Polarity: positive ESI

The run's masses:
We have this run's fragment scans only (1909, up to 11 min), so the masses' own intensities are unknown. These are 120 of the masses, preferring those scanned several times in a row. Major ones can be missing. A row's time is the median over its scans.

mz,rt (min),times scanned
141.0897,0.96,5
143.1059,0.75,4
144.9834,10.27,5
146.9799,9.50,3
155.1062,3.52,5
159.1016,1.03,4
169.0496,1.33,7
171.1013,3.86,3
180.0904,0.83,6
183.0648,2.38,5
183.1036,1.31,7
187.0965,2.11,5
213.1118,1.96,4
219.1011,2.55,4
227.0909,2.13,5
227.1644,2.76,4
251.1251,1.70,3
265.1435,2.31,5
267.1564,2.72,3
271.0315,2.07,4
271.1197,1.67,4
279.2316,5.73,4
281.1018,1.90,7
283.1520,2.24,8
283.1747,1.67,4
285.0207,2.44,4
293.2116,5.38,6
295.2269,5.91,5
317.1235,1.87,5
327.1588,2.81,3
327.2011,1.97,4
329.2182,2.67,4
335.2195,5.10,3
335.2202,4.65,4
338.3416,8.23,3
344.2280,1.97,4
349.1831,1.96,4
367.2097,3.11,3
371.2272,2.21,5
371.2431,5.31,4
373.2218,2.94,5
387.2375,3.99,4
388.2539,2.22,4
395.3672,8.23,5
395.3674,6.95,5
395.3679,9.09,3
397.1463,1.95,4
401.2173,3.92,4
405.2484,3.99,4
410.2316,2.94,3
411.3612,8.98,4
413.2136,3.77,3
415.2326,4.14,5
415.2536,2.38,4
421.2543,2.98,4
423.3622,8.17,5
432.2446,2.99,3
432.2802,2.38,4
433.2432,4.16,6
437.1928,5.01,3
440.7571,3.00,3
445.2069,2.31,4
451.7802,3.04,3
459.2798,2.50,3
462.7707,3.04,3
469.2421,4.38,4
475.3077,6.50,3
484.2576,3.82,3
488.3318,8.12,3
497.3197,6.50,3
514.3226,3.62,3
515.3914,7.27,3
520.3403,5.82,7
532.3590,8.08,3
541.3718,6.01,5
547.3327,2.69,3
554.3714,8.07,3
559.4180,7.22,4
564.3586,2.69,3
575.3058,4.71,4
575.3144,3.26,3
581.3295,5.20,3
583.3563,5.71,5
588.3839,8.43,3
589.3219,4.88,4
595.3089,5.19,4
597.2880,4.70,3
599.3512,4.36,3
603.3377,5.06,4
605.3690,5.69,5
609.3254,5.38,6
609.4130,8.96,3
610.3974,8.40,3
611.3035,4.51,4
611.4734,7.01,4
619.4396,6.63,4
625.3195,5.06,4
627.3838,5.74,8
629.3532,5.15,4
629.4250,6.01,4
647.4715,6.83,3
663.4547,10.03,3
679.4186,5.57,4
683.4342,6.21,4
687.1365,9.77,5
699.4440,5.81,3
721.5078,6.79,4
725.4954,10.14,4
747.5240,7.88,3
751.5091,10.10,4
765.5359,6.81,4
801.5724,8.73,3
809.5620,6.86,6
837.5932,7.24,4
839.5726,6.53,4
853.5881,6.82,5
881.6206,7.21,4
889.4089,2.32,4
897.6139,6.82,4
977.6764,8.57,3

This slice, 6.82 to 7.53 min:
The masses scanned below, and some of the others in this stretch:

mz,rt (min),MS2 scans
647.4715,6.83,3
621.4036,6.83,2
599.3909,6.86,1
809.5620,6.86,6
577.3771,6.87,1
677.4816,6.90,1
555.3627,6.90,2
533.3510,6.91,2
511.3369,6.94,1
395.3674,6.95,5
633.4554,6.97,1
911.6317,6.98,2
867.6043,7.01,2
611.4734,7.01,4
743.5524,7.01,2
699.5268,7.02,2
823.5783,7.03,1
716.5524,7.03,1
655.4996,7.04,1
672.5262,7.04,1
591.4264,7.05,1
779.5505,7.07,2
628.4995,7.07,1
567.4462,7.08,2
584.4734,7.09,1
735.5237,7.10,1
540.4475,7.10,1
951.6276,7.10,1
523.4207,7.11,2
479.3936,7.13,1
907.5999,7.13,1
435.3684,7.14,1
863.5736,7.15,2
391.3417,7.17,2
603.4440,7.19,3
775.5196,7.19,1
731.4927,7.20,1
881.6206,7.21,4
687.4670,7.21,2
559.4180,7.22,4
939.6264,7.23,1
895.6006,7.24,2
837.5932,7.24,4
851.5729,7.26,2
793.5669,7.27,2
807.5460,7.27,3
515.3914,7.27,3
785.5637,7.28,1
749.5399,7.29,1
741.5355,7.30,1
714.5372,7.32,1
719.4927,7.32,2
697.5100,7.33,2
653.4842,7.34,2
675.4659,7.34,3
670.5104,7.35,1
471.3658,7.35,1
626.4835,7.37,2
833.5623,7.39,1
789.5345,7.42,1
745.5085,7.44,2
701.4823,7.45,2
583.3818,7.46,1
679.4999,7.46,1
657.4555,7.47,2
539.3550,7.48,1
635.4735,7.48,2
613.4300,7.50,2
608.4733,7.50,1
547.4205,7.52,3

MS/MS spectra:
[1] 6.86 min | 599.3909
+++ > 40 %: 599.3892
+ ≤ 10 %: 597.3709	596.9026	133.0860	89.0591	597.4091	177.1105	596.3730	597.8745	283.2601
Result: Best ion formula, uncertain: C34H56NaO7+. This ion alone may not settle the call.

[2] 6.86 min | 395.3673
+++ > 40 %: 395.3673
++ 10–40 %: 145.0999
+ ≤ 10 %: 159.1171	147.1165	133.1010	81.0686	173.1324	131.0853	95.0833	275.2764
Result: Composition C29H47+; not identified further. A better scan would help confirm this.

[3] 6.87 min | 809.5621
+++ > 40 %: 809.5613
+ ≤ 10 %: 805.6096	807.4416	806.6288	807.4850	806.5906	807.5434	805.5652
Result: Best ion formula, uncertain: C40H82NaO14+. This ion alone may not settle the call.

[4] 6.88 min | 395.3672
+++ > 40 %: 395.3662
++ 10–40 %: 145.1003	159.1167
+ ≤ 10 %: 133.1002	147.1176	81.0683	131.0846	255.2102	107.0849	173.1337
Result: Best ion formula, uncertain: C29H47+.

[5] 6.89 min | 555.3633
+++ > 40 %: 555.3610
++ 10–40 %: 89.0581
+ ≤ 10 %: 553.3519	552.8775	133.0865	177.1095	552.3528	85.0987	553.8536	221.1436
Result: Formula: undetermined. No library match.

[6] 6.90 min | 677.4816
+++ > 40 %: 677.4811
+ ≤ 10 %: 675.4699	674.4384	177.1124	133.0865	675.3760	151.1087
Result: Composition C34H70NaO11+; not identified further. This ion alone may not settle the call.

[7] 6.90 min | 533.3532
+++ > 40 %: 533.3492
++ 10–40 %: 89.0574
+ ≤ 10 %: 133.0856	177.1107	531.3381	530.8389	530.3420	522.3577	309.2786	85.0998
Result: Best ion formula, uncertain: C24H53O12+.

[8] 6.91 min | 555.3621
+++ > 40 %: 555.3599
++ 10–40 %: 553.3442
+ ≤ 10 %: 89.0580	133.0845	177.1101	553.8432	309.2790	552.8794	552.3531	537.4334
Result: Formula: undetermined. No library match.

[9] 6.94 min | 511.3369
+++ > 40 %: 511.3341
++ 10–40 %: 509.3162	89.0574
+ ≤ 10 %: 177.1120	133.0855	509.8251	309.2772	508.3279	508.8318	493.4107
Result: Formula: undetermined. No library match.

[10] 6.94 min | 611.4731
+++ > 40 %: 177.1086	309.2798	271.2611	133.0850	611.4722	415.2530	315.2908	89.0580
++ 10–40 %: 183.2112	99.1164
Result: Peaks explained: 415.2530 C18H39O10+, 133.0850 C6H13O3+. C32H67O10+; most likely C32H66O10 as [M+H]+. No structure assigned.

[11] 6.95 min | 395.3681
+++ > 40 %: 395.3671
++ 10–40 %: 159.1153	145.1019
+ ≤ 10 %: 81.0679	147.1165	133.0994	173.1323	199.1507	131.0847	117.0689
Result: Best ion formula, uncertain: C29H47+. A better scan would help confirm this.

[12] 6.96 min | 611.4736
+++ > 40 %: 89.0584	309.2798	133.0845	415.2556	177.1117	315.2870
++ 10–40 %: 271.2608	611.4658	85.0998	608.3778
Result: Best ion formula, uncertain: C32H67O10+. A better scan would help confirm this.

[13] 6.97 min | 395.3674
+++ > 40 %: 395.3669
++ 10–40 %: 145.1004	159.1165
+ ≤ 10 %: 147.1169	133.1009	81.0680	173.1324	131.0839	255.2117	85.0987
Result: Composition C29H47+; not identified further. A better scan would help confirm this. (p = 0.93)

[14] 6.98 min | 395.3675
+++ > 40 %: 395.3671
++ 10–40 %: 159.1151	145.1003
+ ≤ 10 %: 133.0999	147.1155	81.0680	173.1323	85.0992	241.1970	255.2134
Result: Composition C29H47+; not identified further. A better scan would help confirm this.

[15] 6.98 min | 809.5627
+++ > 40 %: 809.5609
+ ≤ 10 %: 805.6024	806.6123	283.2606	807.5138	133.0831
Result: Best ion formula, uncertain: C40H82NaO14+. This ion alone may not settle the call.

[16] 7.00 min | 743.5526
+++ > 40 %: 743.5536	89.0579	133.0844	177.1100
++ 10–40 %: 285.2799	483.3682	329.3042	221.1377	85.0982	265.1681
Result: Best ion formula, uncertain: C38H79O13+. A better scan would help confirm this. Some main peaks are unassigned, so the spectrum may be mixed.

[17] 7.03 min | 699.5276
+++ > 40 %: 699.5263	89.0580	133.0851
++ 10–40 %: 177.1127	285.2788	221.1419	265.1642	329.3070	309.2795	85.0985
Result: Best ion formula, uncertain: C36H75O12+. A better scan would help confirm this.

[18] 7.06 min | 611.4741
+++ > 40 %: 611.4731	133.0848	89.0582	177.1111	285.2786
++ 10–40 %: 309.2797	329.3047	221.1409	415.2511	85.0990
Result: C32H67O10+; most likely C32H66O10 as [M+H]+. No structure assigned. (p = 0.75). Likely class: Organooxygen compounds. A better scan would help confirm this.
Ranked candidates for C32H66O10 [M+H]+: CCCCCCCCCCCCCCOCCOCCOCCOCCOCCOCCOCCOCCOCCO, p=0.31; CCCCCCCCCCCCOCC(C)OCC(C)OCCOCCOCCOCCOCCOCCOCCO, p=0.03; other, p=0.66

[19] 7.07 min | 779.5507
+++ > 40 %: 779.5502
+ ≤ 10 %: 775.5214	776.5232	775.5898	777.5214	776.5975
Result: Best ion formula, uncertain: C39H80NaO13+. This ion alone may not settle the call.

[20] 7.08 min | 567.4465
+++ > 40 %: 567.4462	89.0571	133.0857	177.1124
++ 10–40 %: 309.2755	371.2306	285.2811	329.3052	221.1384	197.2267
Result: C30H63O9+; most likely C30H62O9 as [M+H]+. No structure assigned. A better scan would help confirm this. (p = 0.77).
Ranked candidates for C30H62O9 [M+H]+: CCCCCCCCCCCCCCOCCOCCOCCOCCOCCOCCOCCOCCO, p=0.32; other, p=0.68

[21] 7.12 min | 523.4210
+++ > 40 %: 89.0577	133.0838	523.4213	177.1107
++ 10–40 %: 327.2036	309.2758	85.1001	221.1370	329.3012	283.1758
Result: Best ion formula, uncertain: C28H59O8+. A better scan would help confirm this.

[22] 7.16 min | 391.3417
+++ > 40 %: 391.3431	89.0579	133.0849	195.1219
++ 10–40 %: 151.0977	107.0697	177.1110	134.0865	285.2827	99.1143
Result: C22H47O5+; most likely C22H46O5 as [M+H]+. No structure assigned. A better scan would help confirm this. (p = 0.76).
Ranked candidates for C22H46O5 [M+H]+: 2-[2-[2-(2-tetradecoxyethoxy)ethoxy]ethoxy]ethanol, CCCCCCCCCCCCCCOCCOCCOCCOCCO, p=0.30; 1-[2-[2-[2-(2-hexoxyethoxy)ethoxy]ethoxy]ethoxy]octane, CCCCCCCCOCCOCCOCCOCCOCCCCCC, p=0.06; 2-[2-[2-(2-tetradecan-6-yloxyethoxy)ethoxy]ethoxy]ethanol, CCCCCCCCC(CCCCC)OCCOCCOCCOCCO, p=0.05; 1-[2-[2-[2-(2-heptoxyethoxy)ethoxy]ethoxy]ethoxy]heptane, CCCCCCCOCCOCCOCCOCCOCCCCCCC, p=0.04; 3-[2-[2-(2-tridecoxyethoxy)ethoxy]ethoxy]propan-1-ol, CCCCCCCCCCCCCOCCOCCOCCOCCCO, p=0.04; other, p=0.51

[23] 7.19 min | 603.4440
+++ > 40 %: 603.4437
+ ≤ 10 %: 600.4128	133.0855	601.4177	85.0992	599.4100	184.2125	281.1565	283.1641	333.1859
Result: Best ion formula, uncertain: C31H64NaO9+. This ion alone may not settle the call.

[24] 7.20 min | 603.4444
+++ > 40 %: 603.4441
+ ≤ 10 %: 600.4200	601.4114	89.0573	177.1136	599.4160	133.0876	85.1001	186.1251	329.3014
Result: Best ion formula, uncertain: C31H64NaO9+. This ion alone may not settle the call.

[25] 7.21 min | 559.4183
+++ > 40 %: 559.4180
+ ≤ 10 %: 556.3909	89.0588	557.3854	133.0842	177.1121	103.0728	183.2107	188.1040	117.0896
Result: Best ion formula, uncertain: C29H60NaO8+. A better scan would help confirm this.

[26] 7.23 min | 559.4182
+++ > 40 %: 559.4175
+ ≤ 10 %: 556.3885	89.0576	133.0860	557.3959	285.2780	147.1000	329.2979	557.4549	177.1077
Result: Best ion formula, uncertain: C29H60NaO8+. A better scan would help confirm this.

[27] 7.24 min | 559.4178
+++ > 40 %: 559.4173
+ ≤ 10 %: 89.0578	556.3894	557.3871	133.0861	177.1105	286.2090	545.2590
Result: Best ion formula, uncertain: C29H60NaO8+. A better scan would help confirm this.

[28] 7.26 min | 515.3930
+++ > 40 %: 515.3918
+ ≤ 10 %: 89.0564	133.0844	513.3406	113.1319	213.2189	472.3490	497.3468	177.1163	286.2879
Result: Best ion formula, uncertain: C27H56NaO7+. A better scan would help confirm this.

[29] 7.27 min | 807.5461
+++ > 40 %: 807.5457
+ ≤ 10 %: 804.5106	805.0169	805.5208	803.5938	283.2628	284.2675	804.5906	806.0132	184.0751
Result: Best ion formula, uncertain: C40H80NaO14+. This ion alone may not settle the call.

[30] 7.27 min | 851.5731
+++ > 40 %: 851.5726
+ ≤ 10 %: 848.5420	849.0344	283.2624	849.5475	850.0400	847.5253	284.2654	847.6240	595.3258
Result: Best ion formula, uncertain: C42H84NaO15+. This ion alone may not settle the call.

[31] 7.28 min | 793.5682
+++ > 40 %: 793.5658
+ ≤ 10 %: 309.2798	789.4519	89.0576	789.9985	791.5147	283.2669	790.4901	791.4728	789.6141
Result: Best ion formula, uncertain: C44H83NaO8P+. This ion alone may not settle the call.

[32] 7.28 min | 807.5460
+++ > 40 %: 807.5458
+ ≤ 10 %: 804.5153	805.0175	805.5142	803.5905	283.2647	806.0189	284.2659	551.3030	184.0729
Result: Best ion formula, uncertain: C40H80NaO14+. This ion alone may not settle the call.

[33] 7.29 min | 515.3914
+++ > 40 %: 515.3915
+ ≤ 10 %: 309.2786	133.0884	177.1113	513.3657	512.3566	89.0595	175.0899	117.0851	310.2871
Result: Best ion formula, uncertain: C27H56NaO7+. A better scan would help confirm this.

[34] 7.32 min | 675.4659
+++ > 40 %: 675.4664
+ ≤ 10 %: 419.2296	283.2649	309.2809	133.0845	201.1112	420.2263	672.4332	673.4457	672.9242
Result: Best ion formula, uncertain: C34H68NaO11+. A better scan would help confirm this.

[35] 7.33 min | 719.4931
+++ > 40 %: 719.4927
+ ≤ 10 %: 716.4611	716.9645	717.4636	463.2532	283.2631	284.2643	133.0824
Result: Best ion formula, uncertain: C36H72NaO12+.

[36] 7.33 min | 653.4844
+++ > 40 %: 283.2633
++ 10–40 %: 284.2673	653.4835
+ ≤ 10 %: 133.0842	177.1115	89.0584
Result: Best ion formula, uncertain: C34H69O11+. A better scan would help confirm this. (p = 0.78).
Ranked candidates for C34H68O11 [M+H]+: CCCCCCCCCCCCCCCC(=O)OCCOCCOCCOCCOCCOCCOCCOCCOCCO, p=0.10; other, p=0.90

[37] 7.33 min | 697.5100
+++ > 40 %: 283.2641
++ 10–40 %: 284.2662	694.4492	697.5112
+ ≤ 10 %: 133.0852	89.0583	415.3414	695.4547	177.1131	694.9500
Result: Best ion formula, uncertain: C36H73O12+. This ion alone may not settle the call.

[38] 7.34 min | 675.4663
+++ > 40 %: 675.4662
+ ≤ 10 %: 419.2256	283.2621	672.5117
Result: C34H68NaO11+; most likely C34H68O11 as [M+Na]+. No structure assigned. (p = 0.73). Likely class: Fatty Acyls. A better scan would help confirm this.
Ranked candidates for C34H68O11 [M+Na]+: CCCCCCCCCCCCCCCC(=O)OCCOCCOCCOCCOCCOCCOCCOCCOCCO, p=0.35; other, p=0.65

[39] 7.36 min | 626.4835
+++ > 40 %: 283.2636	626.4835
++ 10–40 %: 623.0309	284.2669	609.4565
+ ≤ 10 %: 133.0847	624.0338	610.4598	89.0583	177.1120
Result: Losses from the precursor: NH3 to 609.4565. Assigned ions: 609.4565 C32H65O10+, 283.2636 C18H35O2+. [M+NH4]+ of C32H64O10; probably CCCCCCCCCCCCCCCC(=O)OCCOCCOCCOCCOCCOCCOCCOCCO or a near isomer. (p = 0.70) Likely class: Fatty Acyls.

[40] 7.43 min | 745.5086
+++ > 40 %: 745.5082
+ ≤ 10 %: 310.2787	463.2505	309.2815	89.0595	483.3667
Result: C38H74NaO12+; most likely C38H74O12 as [M+Na]+. No structure assigned. (p = 0.89). Likely class: Fatty Acyls. A better scan would help confirm this.
Ranked candidates for C38H74O12 [M+Na]+: CCCCCCCCC=CCCCCCCCC(=O)OCCOCCOCCOCCOCCOCCOCCOCCOCCOCCO (in silico), p=0.17; other, p=0.83

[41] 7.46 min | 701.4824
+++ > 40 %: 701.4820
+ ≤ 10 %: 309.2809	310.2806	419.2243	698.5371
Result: Best ion formula, uncertain: C36H70NaO11+. A better scan would help confirm this.

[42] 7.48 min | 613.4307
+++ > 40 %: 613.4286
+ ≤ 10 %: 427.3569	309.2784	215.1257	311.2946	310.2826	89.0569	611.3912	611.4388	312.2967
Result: C32H62NaO9+; most likely C32H62O9 as [M+Na]+. No structure assigned. A better scan would help confirm this. (p = 0.75).
Ranked candidates for C32H62O9 [M+Na]+: CCCCCCCCC=CCCCCCCCC(=O)OCCOCCOCCOCCOCCOCCOCCO (in silico), p=0.13; other, p=0.87

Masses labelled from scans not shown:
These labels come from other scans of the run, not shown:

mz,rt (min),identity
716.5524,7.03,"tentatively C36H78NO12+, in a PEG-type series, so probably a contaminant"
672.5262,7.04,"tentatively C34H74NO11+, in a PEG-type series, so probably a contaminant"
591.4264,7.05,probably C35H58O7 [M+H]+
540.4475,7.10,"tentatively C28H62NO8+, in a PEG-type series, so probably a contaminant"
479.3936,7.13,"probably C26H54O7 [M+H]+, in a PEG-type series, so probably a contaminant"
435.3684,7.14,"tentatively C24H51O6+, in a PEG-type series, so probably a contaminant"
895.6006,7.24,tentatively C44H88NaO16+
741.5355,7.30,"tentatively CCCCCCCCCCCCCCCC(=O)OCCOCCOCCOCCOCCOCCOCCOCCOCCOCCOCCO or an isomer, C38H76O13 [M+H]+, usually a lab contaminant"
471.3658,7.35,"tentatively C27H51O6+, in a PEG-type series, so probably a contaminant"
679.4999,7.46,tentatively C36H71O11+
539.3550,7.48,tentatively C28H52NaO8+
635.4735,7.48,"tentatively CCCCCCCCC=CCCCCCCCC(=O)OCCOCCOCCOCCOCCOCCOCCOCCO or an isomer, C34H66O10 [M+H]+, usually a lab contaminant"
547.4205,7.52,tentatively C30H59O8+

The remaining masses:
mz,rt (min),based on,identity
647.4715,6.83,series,"likely an ethoxylated polymer, in a series with steps of C2H4O"
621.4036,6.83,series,"likely an ethoxylated polymer, in a series with steps of C2H4O"
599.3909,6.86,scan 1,"tentatively C34H56NaO7+, in a PEG-type series, so probably a contaminant"
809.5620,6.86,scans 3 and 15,"tentatively C40H82NaO14+, in a PEG-type series, so probably a contaminant"
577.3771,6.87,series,"likely an ethoxylated polymer, in a series with steps of C2H4O"
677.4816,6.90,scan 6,"probably C34H70NaO11+, in a PEG-type series, so probably a contaminant"
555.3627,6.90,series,"likely an ethoxylated polymer, in a series with steps of C2H4O"
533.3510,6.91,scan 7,"tentatively C24H53O12+, in a PEG-type series, so probably a contaminant"
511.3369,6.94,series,"likely an ethoxylated polymer, in a series with steps of C2H4O"
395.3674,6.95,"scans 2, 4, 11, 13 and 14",probably C29H47+
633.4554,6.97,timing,"probably [M+Na]+ of the molecule that gives 611.4734 (C32H66O10), in a PEG-type series, so probably a contaminant"
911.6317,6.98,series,"likely an ethoxylated polymer, in a series with steps of C2H4O"
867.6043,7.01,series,"likely an ethoxylated polymer, in a series with steps of C2H4O"
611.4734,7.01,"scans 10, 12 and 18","probably C32H66O10 [M+H]+, in a PEG-type series, so probably a contaminant"
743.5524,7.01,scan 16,"tentatively C38H79O13+ (the spectrum may be mixed), in a PEG-type series, so probably a contaminant"
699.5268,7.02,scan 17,"tentatively C36H75O12+, in a PEG-type series, so probably a contaminant"
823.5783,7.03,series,"likely an ethoxylated polymer, in a series with steps of C2H4O"
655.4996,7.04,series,"likely an ethoxylated polymer, in a series with steps of C2H4O"
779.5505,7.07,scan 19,"tentatively C39H80NaO13+, in a PEG-type series, so probably a contaminant"
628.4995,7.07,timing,"probably [M+NH4]+ of the molecule that gives 611.4734 (C32H66O10), in a PEG-type series, so probably a contaminant"
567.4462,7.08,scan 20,"probably C30H62O9 [M+H]+, in a PEG-type series, so probably a contaminant"
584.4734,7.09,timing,"probably [M+NH4]+ of the molecule that gives 567.4462 (C30H62O9), in a PEG-type series, so probably a contaminant"
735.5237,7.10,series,"likely an ethoxylated polymer, in a series with steps of C2H4O"
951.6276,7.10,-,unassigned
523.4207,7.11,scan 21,"tentatively C28H59O8+, in a PEG-type series, so probably a contaminant"
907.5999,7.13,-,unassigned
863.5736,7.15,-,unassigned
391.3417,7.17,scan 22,"probably C22H46O5 [M+H]+, in a PEG-type series, so probably a contaminant"
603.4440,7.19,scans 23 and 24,"tentatively C31H64NaO9+, in a PEG-type series, so probably a contaminant"
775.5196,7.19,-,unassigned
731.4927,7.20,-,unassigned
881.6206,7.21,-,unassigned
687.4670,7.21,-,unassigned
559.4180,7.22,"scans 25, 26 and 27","tentatively C29H60NaO8+, in a PEG-type series, so probably a contaminant"
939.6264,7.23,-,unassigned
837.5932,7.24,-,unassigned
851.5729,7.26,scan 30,tentatively C42H84NaO15+
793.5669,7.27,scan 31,tentatively C44H83NaO8P+
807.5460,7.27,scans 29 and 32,tentatively C40H80NaO14+
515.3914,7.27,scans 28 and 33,"tentatively C27H56NaO7+, in a PEG-type series, so probably a contaminant"
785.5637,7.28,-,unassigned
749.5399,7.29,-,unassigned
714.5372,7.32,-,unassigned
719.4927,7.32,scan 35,tentatively C36H72NaO12+
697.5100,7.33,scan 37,tentatively C36H73O12+
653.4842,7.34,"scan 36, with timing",probably [M+H]+ of the molecule that gives 675.4659 (C34H68O11)
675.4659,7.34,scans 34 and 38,probably C34H68O11 [M+Na]+
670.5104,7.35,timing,probably [M+NH4]+ of the molecule that gives 675.4659 (C34H68O11)
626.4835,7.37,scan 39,"likely CCCCCCCCCCCCCCCC(=O)OCCOCCOCCOCCOCCOCCOCCOCCO or an isomer, C32H64O10 [M+NH4]+, usually a lab contaminant"
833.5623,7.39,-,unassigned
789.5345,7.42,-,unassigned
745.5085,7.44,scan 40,probably C38H74O12 [M+Na]+
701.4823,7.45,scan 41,tentatively C36H70NaO11+
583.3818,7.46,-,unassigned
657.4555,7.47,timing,"probably [M+Na]+ of the molecule that gives 635.4735 (C34H66O10), usually a lab contaminant"
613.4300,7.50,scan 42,probably C32H62O9 [M+Na]+
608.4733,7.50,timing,probably [M+NH4]+ of the molecule that gives 613.4300 (C32H62O9)

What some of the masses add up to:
- At 7.01 min, 3 masses probably come from one molecule, C32H66O10, in a PEG-type series, so probably a contaminant: 611.4734 [M+H]+, 633.4554 [M+Na]+ and 628.4995 [M+NH4]+.
- At 7.08 min, 2 masses probably come from one molecule, C30H62O9, in a PEG-type series, so probably a contaminant: 567.4462 [M+H]+ and 584.4734 [M+NH4]+.
- At 7.34 min, 3 masses probably come from one molecule, C34H68O11: 675.4659 [M+Na]+, 653.4842 [M+H]+ and 670.5104 [M+NH4]+.
- At 7.48 min, 2 masses probably come from one molecule, tentatively CCCCCCCCC=CCCCCCCCC(=O)OCCOCCOCCOCCOCCOCCOCCOCCO or an isomer (C34H66O10), usually a lab contaminant: 635.4735 [M+H]+ and 657.4555 [M+Na]+.
- At 7.50 min, 2 masses probably come from one molecule, C32H62O9: 613.4300 [M+Na]+ and 608.4733 [M+NH4]+.